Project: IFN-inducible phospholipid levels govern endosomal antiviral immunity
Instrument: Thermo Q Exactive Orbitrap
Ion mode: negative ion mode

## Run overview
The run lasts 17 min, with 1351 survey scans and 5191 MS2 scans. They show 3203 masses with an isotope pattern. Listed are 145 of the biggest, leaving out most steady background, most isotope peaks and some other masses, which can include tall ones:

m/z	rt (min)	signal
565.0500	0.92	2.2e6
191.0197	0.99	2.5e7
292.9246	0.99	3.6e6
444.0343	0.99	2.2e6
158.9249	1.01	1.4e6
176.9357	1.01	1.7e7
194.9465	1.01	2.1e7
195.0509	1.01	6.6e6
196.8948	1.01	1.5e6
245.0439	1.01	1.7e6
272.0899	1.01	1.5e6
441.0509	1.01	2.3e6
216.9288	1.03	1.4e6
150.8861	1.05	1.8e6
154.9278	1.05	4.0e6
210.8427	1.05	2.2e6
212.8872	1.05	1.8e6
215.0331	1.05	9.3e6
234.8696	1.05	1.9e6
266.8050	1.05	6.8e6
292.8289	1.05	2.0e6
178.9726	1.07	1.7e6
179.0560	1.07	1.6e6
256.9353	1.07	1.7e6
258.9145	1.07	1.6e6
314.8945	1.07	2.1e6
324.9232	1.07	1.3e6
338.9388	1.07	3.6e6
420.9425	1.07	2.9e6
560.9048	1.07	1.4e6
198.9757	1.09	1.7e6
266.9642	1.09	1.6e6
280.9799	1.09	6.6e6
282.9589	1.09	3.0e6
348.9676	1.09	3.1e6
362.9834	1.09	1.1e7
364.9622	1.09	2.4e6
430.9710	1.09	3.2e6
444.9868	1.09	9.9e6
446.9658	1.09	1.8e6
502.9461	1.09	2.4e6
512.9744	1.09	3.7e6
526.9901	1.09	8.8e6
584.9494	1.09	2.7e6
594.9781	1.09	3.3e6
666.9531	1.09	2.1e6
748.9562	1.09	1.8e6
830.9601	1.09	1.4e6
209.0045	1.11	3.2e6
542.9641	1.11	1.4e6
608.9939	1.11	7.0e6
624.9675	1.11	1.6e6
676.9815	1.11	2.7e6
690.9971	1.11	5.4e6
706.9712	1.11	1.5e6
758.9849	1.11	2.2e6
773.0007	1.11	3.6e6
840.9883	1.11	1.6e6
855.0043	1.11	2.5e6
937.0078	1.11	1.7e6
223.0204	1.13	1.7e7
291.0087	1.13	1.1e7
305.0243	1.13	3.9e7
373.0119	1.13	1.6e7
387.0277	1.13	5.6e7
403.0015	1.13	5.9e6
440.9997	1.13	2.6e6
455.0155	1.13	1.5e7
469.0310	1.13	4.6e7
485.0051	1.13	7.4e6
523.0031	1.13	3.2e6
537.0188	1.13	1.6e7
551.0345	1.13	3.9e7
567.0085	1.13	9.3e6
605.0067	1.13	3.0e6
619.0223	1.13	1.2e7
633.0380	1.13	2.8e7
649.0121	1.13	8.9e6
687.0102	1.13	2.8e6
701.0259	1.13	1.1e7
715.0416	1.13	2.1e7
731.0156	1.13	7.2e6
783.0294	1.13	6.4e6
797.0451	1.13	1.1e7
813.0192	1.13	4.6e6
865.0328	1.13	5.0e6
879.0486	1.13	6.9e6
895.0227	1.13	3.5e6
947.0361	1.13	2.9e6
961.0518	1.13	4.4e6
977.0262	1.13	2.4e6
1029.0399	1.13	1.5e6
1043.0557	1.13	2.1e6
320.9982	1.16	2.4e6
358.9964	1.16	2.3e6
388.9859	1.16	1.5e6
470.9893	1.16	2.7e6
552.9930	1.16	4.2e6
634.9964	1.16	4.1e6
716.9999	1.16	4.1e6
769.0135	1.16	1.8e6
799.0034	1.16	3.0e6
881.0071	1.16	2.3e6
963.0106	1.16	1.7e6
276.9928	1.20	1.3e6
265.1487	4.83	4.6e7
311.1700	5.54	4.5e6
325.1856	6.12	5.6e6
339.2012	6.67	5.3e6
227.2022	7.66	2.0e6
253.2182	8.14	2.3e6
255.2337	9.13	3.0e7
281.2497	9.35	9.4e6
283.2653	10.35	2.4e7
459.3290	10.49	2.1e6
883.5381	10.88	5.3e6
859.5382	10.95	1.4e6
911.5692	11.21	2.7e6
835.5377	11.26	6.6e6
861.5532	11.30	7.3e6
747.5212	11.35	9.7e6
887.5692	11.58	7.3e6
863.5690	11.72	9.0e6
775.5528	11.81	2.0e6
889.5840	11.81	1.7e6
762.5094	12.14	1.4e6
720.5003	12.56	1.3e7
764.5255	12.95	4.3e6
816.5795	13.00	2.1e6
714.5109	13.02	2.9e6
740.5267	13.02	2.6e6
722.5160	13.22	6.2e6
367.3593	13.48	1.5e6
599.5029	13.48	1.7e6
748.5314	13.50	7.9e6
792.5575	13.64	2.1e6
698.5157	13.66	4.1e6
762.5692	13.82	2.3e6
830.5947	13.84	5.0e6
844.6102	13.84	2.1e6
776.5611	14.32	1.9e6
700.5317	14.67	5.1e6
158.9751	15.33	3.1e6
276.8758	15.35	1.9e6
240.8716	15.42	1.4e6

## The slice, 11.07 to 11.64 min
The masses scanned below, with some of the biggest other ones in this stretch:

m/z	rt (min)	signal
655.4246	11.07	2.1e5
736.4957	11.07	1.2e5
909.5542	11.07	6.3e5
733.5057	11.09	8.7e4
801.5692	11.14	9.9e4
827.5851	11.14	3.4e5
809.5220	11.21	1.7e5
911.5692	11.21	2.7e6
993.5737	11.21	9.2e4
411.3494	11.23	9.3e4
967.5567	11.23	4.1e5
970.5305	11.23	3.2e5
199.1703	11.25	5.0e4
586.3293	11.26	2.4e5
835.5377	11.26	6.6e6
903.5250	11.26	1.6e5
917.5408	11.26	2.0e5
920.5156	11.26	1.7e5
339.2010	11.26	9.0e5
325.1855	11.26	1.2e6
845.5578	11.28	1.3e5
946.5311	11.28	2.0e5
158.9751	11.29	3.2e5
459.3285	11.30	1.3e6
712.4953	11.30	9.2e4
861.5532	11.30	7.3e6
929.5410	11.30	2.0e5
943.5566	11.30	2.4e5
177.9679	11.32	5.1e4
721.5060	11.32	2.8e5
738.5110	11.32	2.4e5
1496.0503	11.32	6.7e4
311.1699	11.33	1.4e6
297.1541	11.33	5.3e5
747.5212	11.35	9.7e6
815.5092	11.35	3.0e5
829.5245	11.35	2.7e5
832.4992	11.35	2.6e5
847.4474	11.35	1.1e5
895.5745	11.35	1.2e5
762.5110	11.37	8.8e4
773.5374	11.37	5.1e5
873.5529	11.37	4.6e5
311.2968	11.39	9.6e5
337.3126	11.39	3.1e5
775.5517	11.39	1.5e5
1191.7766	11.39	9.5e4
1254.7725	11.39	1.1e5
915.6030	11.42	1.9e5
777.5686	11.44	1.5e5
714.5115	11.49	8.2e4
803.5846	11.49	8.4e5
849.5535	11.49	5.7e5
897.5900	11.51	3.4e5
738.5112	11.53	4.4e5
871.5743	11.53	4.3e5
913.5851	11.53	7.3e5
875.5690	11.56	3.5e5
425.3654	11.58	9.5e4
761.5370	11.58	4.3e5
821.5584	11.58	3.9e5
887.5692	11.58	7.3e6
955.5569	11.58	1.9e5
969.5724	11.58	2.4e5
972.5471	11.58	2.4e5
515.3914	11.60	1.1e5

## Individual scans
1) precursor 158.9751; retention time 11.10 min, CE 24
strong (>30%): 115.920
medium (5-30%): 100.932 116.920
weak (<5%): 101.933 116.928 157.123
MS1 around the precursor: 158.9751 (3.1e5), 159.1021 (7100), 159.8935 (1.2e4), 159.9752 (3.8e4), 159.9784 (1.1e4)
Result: Likely inorganic or metal-containing ion.

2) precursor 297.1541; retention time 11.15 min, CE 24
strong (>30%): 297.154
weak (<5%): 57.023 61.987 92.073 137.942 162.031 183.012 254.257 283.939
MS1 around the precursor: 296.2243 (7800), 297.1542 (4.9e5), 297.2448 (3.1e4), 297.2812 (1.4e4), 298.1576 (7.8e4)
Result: The ion is C16H25O3S-. This scan alone may not settle the call.

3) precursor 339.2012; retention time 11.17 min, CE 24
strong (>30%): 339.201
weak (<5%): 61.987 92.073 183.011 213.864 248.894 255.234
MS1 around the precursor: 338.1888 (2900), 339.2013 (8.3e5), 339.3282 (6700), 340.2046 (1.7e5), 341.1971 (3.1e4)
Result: Tentative composition C19H31O3S-.

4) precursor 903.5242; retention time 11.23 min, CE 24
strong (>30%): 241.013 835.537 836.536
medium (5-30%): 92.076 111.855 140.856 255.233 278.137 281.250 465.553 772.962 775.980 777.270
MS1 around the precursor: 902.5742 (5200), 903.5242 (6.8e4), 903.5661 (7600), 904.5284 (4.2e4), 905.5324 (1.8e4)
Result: Tentative composition C44H81NaO15P-. Likely class: Glycerophospholipids. Another ion of the same compound would help confirm this.
Peak assignments:
  835.537 C43H80O13P- loss of CHNaO2
  281.250 C18H33O2-
  255.233 C16H31O2-

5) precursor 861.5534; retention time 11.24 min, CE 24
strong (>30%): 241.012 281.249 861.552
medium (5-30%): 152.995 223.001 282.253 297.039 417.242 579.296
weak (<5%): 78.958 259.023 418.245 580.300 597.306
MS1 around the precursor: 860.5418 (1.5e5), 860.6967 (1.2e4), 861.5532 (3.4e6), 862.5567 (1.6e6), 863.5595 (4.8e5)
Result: Fragments are those of a phosphatidylinositol. Mass fits PI 18:1_18:1, C45H83O13P, as [M-H]-. Double-bond positions are not determined.
Peak assignments:
  861.552 C45H82O13P- precursor
  597.306 C27H50O12P-
  579.296 C27H48O11P-
  417.242 C21H38O6P-
  297.039 C9H14O9P-
  281.249 C18H33O2-
  259.023 C6H12O9P-
  241.012 C6H10O8P-
  223.001 C6H8O7P-

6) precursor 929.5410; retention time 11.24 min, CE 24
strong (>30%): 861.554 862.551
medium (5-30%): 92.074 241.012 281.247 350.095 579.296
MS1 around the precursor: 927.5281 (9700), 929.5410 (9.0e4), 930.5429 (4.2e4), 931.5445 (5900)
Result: Comes out with scan 5, and the two masses fit one molecule, C45H83O13P, as [M-H]- there and [M-H+HCOONa]- here. So this ion is probably C46H83NaO15P-.
Peak assignments:
  861.554 C45H82O13P- loss of CHNaO2
  579.296 C27H48O11P-
  281.247 C16H34NaO2-

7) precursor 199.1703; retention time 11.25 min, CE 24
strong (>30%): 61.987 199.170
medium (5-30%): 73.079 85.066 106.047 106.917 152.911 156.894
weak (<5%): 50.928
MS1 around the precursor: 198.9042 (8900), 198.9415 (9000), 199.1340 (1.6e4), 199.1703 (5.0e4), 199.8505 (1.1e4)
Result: Likely inorganic or metal-containing ion. The spectrum may be mixed.

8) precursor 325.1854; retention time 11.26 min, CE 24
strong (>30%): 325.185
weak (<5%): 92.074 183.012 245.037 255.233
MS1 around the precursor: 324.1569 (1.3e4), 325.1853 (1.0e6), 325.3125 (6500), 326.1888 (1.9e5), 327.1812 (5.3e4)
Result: The ion is C18H29O3S-. This scan alone may not settle the call.

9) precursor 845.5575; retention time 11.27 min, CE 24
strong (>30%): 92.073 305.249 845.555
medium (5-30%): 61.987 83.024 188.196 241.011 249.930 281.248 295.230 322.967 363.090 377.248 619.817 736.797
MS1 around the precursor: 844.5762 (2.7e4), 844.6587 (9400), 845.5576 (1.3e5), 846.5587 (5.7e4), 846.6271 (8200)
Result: Tentative composition C45H82O12P-.

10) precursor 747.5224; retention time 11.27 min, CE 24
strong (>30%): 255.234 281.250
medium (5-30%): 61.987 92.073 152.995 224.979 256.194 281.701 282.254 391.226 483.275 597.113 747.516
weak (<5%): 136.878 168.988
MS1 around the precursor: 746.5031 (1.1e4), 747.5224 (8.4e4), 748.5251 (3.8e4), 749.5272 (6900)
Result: Lipid: PG 16:0_18:1 (C40H77O10P, [M-H]-). Double-bond positions are not determined.
Peak assignments:
  747.516 C40H76O10P- precursor
  483.275 C22H44O9P-
  391.226 C19H36O6P-
  281.250 C18H33O2-
  255.234 C16H31O2-

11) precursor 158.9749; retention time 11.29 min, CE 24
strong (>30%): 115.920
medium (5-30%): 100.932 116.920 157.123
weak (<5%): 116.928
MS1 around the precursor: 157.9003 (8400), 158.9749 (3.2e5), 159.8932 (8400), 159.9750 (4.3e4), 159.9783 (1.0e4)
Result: Likely inorganic or metal-containing ion.

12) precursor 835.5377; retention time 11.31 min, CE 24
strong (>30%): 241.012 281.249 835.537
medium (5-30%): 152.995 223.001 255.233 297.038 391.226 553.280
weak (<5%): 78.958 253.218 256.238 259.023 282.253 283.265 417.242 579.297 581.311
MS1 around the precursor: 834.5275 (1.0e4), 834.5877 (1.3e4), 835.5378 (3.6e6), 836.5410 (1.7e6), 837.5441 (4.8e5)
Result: Level 3: PI 16:0_18:1 | C43H81O13P | [M-H]-. Double-bond positions are not determined.
Peak assignments:
  835.537 C43H80O13P- precursor
  581.311 C27H50O11P-
  579.297 C27H48O11P-
  553.280 C25H46O11P-
  417.242 C21H38O6P-
  391.226 C19H36O6P-
  297.038 C9H14O9P-
  283.265 C18H35O2-
  281.249 C18H33O2-
  259.023 C6H12O9P-
  255.233 C16H31O2-
  253.218 C16H29O2-
  241.012 C6H10O8P-
  223.001 C6H8O7P-
  152.995 C3H6O5P-

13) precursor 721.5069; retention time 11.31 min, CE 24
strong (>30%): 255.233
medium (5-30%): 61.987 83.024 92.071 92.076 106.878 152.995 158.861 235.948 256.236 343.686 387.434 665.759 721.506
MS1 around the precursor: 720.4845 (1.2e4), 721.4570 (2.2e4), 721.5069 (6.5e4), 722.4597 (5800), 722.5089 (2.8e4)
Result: Level 3: PG 16:0_16:0 | C38H75O10P | [M-H]-. The spectrum gives chain length, not branching or attachment site.
Peak assignments:
  721.506 C38H74O10P- precursor
  255.233 C16H31O2-
  152.995 C3H6O5P-

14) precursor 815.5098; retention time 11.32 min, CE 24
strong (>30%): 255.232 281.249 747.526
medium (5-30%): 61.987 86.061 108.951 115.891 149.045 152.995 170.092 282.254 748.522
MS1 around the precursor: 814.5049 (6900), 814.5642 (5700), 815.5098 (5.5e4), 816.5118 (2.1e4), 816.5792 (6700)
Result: Elutes with scan 10, and the two masses fit one molecule, C40H77O10P, as [M-H]- there and [M-H+HCOONa]- here. So this ion is probably C41H77NaO12P-.

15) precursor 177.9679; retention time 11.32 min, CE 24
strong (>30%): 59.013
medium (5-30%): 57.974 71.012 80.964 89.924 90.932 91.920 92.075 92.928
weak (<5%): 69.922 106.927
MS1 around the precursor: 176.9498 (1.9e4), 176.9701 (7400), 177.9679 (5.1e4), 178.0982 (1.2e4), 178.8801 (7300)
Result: Likely inorganic or metal-containing ion.

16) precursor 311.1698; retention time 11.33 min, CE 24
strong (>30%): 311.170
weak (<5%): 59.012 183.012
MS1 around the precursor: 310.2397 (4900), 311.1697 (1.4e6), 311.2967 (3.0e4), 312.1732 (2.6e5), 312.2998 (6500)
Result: C17H27O3S-; most likely C17H28O3S as [M-H]-. No structure assigned. This scan alone may not settle the call.
Peak assignments:
  311.170 C17H27O3S- precursor
  183.012 C8H7O3S- loss of C9H20

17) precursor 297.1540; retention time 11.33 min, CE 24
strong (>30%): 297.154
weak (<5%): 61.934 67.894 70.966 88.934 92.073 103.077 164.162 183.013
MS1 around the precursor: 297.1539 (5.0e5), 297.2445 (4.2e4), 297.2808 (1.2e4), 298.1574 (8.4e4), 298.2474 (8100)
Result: The ion is C16H25O3S-. This scan alone may not settle the call.

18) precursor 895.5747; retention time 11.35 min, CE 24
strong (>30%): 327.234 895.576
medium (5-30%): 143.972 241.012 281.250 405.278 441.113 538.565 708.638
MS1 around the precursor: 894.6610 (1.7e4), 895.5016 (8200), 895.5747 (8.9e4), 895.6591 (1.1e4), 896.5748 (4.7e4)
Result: C49H84O12P-; most likely C49H85O12P as [M-H]-. No structure assigned.
Peak assignments:
  895.576 C49H84O12P- precursor
  441.113 C23H22O7P-
  405.278 C21H42O5P-
  327.234 C22H31O2-
  281.250 C18H33O2-
  241.012 C6H10O8P-

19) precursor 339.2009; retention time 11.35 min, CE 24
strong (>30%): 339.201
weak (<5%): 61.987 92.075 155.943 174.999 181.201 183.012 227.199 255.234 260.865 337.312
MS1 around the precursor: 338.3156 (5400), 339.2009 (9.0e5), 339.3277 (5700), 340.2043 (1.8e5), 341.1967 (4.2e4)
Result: Tentative composition C19H31O3S-. This scan alone may not settle the call.

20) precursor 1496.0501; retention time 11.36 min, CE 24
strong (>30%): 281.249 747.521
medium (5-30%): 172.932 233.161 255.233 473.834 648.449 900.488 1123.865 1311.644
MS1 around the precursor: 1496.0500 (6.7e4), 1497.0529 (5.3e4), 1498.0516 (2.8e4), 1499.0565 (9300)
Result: Elutes with scan 10, and together they fit one molecule, C40H77O10P, as [M-H]- there and [2M-H]- here. So this ion is probably C80H153O20P2-.

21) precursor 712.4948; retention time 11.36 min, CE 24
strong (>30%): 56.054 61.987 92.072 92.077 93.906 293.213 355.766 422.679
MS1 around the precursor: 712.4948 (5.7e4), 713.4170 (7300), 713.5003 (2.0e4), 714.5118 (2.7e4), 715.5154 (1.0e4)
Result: Tentative composition C39H71NO8P-. This scan alone may not settle the call. Much of the strong signal is not assigned to this ion.

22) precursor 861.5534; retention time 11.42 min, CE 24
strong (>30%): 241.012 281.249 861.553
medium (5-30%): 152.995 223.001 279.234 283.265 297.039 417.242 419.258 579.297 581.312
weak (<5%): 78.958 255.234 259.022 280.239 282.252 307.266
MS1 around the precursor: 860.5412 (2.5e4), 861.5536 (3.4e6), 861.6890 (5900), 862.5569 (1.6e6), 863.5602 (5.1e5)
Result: phosphatidylinositol; PI 36:2; C45H83O13P; [M-H]-. Sum composition; the individual chains are not resolved.
Peak assignments:
  861.553 C45H82O13P- precursor
  581.312 C27H50O11P-
  419.258 C21H40O6P-
  417.242 C21H38O6P-
  307.266 C20H35O2-
  297.039 C9H14O9P-
  283.265 C18H35O2-
  281.249 C18H33O2-
  279.234 C18H31O2-
  255.234 C16H31O2-
  241.012 C6H10O8P-
  223.001 C6H8O7P-

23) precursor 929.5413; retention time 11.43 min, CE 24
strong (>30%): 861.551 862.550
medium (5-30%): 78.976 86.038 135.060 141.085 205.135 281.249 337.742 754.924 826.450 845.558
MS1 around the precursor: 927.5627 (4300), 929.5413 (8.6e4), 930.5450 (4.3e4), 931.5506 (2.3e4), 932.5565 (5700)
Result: Elutes with scan 5, and the two masses fit one molecule, C45H83O13P, as [M-H]- there and [M-H+HCOONa]- here. The ion is then C46H83NaO15P-.
Peak assignments:
  845.558 C45H82O12P- loss of CHNaO3
  281.249 C18H33O2-

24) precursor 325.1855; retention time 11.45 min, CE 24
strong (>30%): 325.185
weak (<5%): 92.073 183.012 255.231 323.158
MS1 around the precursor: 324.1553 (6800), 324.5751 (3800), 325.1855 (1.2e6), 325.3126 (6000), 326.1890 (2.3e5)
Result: C18H29O3S-; most likely C18H30O3S as [M-H]-. No structure assigned.

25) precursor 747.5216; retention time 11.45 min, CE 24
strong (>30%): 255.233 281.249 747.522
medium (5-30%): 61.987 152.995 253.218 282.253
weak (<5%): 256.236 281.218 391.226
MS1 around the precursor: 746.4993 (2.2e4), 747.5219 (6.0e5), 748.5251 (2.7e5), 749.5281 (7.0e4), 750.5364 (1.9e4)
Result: [M-H]- of PG 16:0_18:1, C40H77O10P (rule-based lipid annotation).
Peak assignments:
  747.522 C40H76O10P- precursor
  391.226 C19H36O6P-
  281.249 C18H33O2-
  255.233 C16H31O2-
  253.218 C16H29O2-

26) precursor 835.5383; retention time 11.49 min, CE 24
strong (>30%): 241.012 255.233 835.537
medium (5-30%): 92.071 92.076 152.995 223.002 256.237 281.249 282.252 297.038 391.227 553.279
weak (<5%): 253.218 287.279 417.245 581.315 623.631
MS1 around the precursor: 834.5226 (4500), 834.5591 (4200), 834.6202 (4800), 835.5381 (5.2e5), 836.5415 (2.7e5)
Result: phosphatidylinositol; PI 16:0_18:1; C43H81O13P; [M-H]-.
Peak assignments:
  835.537 C43H80O13P- precursor
  553.279 C25H46O11P-
  417.245 C28H33O3-
  391.227 C19H36O6P-
  297.038 C9H14O9P-
  281.249 C18H33O2-
  255.233 C16H31O2-
  253.218 C16H29O2-
  241.012 C6H10O8P-
  223.002 C6H8O7P-

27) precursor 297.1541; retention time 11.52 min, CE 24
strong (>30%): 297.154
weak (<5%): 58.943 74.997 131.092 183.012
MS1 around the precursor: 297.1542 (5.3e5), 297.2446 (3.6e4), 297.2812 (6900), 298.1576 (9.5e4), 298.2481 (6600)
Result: The ion is C16H25O3S-. This scan alone may not settle the call.

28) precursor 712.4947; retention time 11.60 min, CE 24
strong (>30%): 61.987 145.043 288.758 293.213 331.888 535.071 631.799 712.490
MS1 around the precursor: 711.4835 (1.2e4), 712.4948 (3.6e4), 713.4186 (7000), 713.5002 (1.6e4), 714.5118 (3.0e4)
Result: Tentative composition C39H71NO8P-.

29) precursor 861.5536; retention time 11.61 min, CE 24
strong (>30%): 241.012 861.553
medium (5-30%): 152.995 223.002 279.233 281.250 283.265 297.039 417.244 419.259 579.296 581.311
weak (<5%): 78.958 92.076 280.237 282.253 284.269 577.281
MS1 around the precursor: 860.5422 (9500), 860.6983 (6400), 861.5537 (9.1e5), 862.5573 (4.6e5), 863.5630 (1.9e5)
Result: Fragments are those of a phosphatidylinositol. Mass fits PI 36:2, C45H83O13P, as [M-H]-. Sum composition; the individual chains are not resolved.
Peak assignments:
  861.553 C45H82O13P- precursor
  581.311 C27H50O11P-
  579.296 C27H48O11P-
  577.281 C27H46O11P-
  419.259 C21H40O6P-
  417.244 C28H33O3-
  297.039 C9H14O9P-
  283.265 C18H35O2-
  281.250 C18H33O2-
  279.233 C18H31O2-
  241.012 C6H10O8P-
  223.002 C6H8O7P-
  152.995 C3H6O5P-

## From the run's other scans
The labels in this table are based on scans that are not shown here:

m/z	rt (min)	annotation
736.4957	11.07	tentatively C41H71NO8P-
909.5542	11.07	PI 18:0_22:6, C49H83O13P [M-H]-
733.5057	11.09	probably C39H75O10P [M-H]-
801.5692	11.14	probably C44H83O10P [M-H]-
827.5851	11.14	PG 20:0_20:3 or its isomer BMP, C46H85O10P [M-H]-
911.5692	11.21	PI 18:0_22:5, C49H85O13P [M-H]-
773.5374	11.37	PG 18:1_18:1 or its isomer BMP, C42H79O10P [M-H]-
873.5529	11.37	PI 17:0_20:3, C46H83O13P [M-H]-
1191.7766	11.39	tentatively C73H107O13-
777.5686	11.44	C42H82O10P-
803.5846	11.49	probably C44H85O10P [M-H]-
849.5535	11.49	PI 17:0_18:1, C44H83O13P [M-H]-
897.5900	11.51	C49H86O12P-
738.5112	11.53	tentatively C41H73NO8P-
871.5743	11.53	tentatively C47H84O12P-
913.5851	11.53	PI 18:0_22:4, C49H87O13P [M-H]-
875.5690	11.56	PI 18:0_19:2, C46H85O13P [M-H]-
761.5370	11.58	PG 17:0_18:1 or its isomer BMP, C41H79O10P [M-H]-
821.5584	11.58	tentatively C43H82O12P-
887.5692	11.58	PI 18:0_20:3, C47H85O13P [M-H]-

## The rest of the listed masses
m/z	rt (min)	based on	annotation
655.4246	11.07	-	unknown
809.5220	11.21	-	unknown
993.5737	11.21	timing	probably [M-H+CH3COONa]- of the molecule that gives 911.5692 (PI 18:0_22:5)
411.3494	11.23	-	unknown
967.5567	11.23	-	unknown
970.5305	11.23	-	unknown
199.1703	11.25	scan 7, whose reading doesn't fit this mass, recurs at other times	unknown (perhaps background, or a peak's tail)
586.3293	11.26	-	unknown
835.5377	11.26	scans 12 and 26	PI 16:0_18:1, C43H81O13P [M-H]-
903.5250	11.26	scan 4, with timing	probably [M-H+HCOONa]- of the molecule that gives 835.5377 (PI 16:0_18:1)
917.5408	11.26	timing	probably [M-H+CH3COONa]- of the molecule that gives 835.5377 (PI 16:0_18:1)
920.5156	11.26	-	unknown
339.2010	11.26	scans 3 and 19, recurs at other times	tentatively C19H31O3S- (perhaps background, or a peak's tail)
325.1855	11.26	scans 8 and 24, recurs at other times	probably C18H30O3S [M-H]- (perhaps background, or a peak's tail)
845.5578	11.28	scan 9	tentatively C45H82O12P-
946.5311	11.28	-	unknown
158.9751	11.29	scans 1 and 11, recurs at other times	probably an inorganic or metal-containing ion (perhaps background, or a peak's tail)
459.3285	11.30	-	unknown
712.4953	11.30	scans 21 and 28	tentatively C39H71NO8P- (the spectrum may be mixed)
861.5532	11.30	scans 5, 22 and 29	PI 18:1_18:1, C45H83O13P [M-H]-
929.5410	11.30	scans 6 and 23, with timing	probably [M-H+HCOONa]- of the molecule that gives 861.5532 (PI 18:1_18:1)
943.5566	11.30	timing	probably [M-H+CH3COONa]- of the molecule that gives 861.5532 (PI 18:1_18:1)
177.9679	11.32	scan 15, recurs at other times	probably an inorganic or metal-containing ion (perhaps background, or a peak's tail)
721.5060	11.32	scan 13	PG 16:0_16:0 or its isomer BMP, C38H75O10P [M-H]-
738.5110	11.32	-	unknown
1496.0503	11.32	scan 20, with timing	probably [2M-H]- of the molecule that gives 747.5212 (PG 16:0_18:1 or its isomer BMP)
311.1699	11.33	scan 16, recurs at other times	probably C17H28O3S [M-H]- (perhaps background, or a peak's tail)
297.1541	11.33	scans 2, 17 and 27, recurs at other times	probably C16H25O3S- (perhaps background, or a peak's tail)
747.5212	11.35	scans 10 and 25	PG 16:0_18:1 or its isomer BMP, C40H77O10P [M-H]-
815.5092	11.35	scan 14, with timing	probably [M-H+HCOONa]- of the molecule that gives 747.5212 (PG 16:0_18:1 or its isomer BMP)
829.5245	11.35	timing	probably [M-H+CH3COONa]- of the molecule that gives 747.5212 (PG 16:0_18:1 or its isomer BMP)
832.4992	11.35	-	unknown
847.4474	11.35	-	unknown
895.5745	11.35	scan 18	probably C49H85O12P [M-H]-
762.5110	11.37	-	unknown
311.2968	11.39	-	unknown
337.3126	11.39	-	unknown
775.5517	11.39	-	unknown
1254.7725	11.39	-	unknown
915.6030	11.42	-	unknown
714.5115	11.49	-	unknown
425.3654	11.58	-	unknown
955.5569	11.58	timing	probably [M-H+HCOONa]- of the molecule that gives 887.5692 (PI 18:0_20:3)
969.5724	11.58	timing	probably [M-H+CH3COONa]- of the molecule that gives 887.5692 (PI 18:0_20:3)
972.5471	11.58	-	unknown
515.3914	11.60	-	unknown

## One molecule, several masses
- At 11.21 min, 2 masses probably come from one molecule, PI 18:0_22:5 (C49H85O13P): 911.5692 [M-H]- and 993.5737 [M-H+CH3COONa]-.
- At 11.26 min, 3 masses probably come from one molecule, PI 16:0_18:1 (C43H81O13P): 835.5377 [M-H]-, 903.5250 [M-H+HCOONa]- and 917.5408 [M-H+CH3COONa]-.
- At 11.30 min, 3 masses probably come from one molecule, PI 18:1_18:1 (C45H83O13P): 861.5532 [M-H]-, 929.5410 [M-H+HCOONa]- and 943.5566 [M-H+CH3COONa]-.
- At 11.35 min, 4 masses probably come from one molecule, PG 16:0_18:1 or its isomer BMP (C40H77O10P): 747.5212 [M-H]-, 815.5092 [M-H+HCOONa]-, 829.5245 [M-H+CH3COONa]- and 1496.0503 [2M-H]-.
- At 11.58 min, 3 masses probably come from one molecule, PI 18:0_20:3 (C47H85O13P): 887.5692 [M-H]-, 955.5569 [M-H+HCOONa]- and 969.5724 [M-H+CH3COONa]-.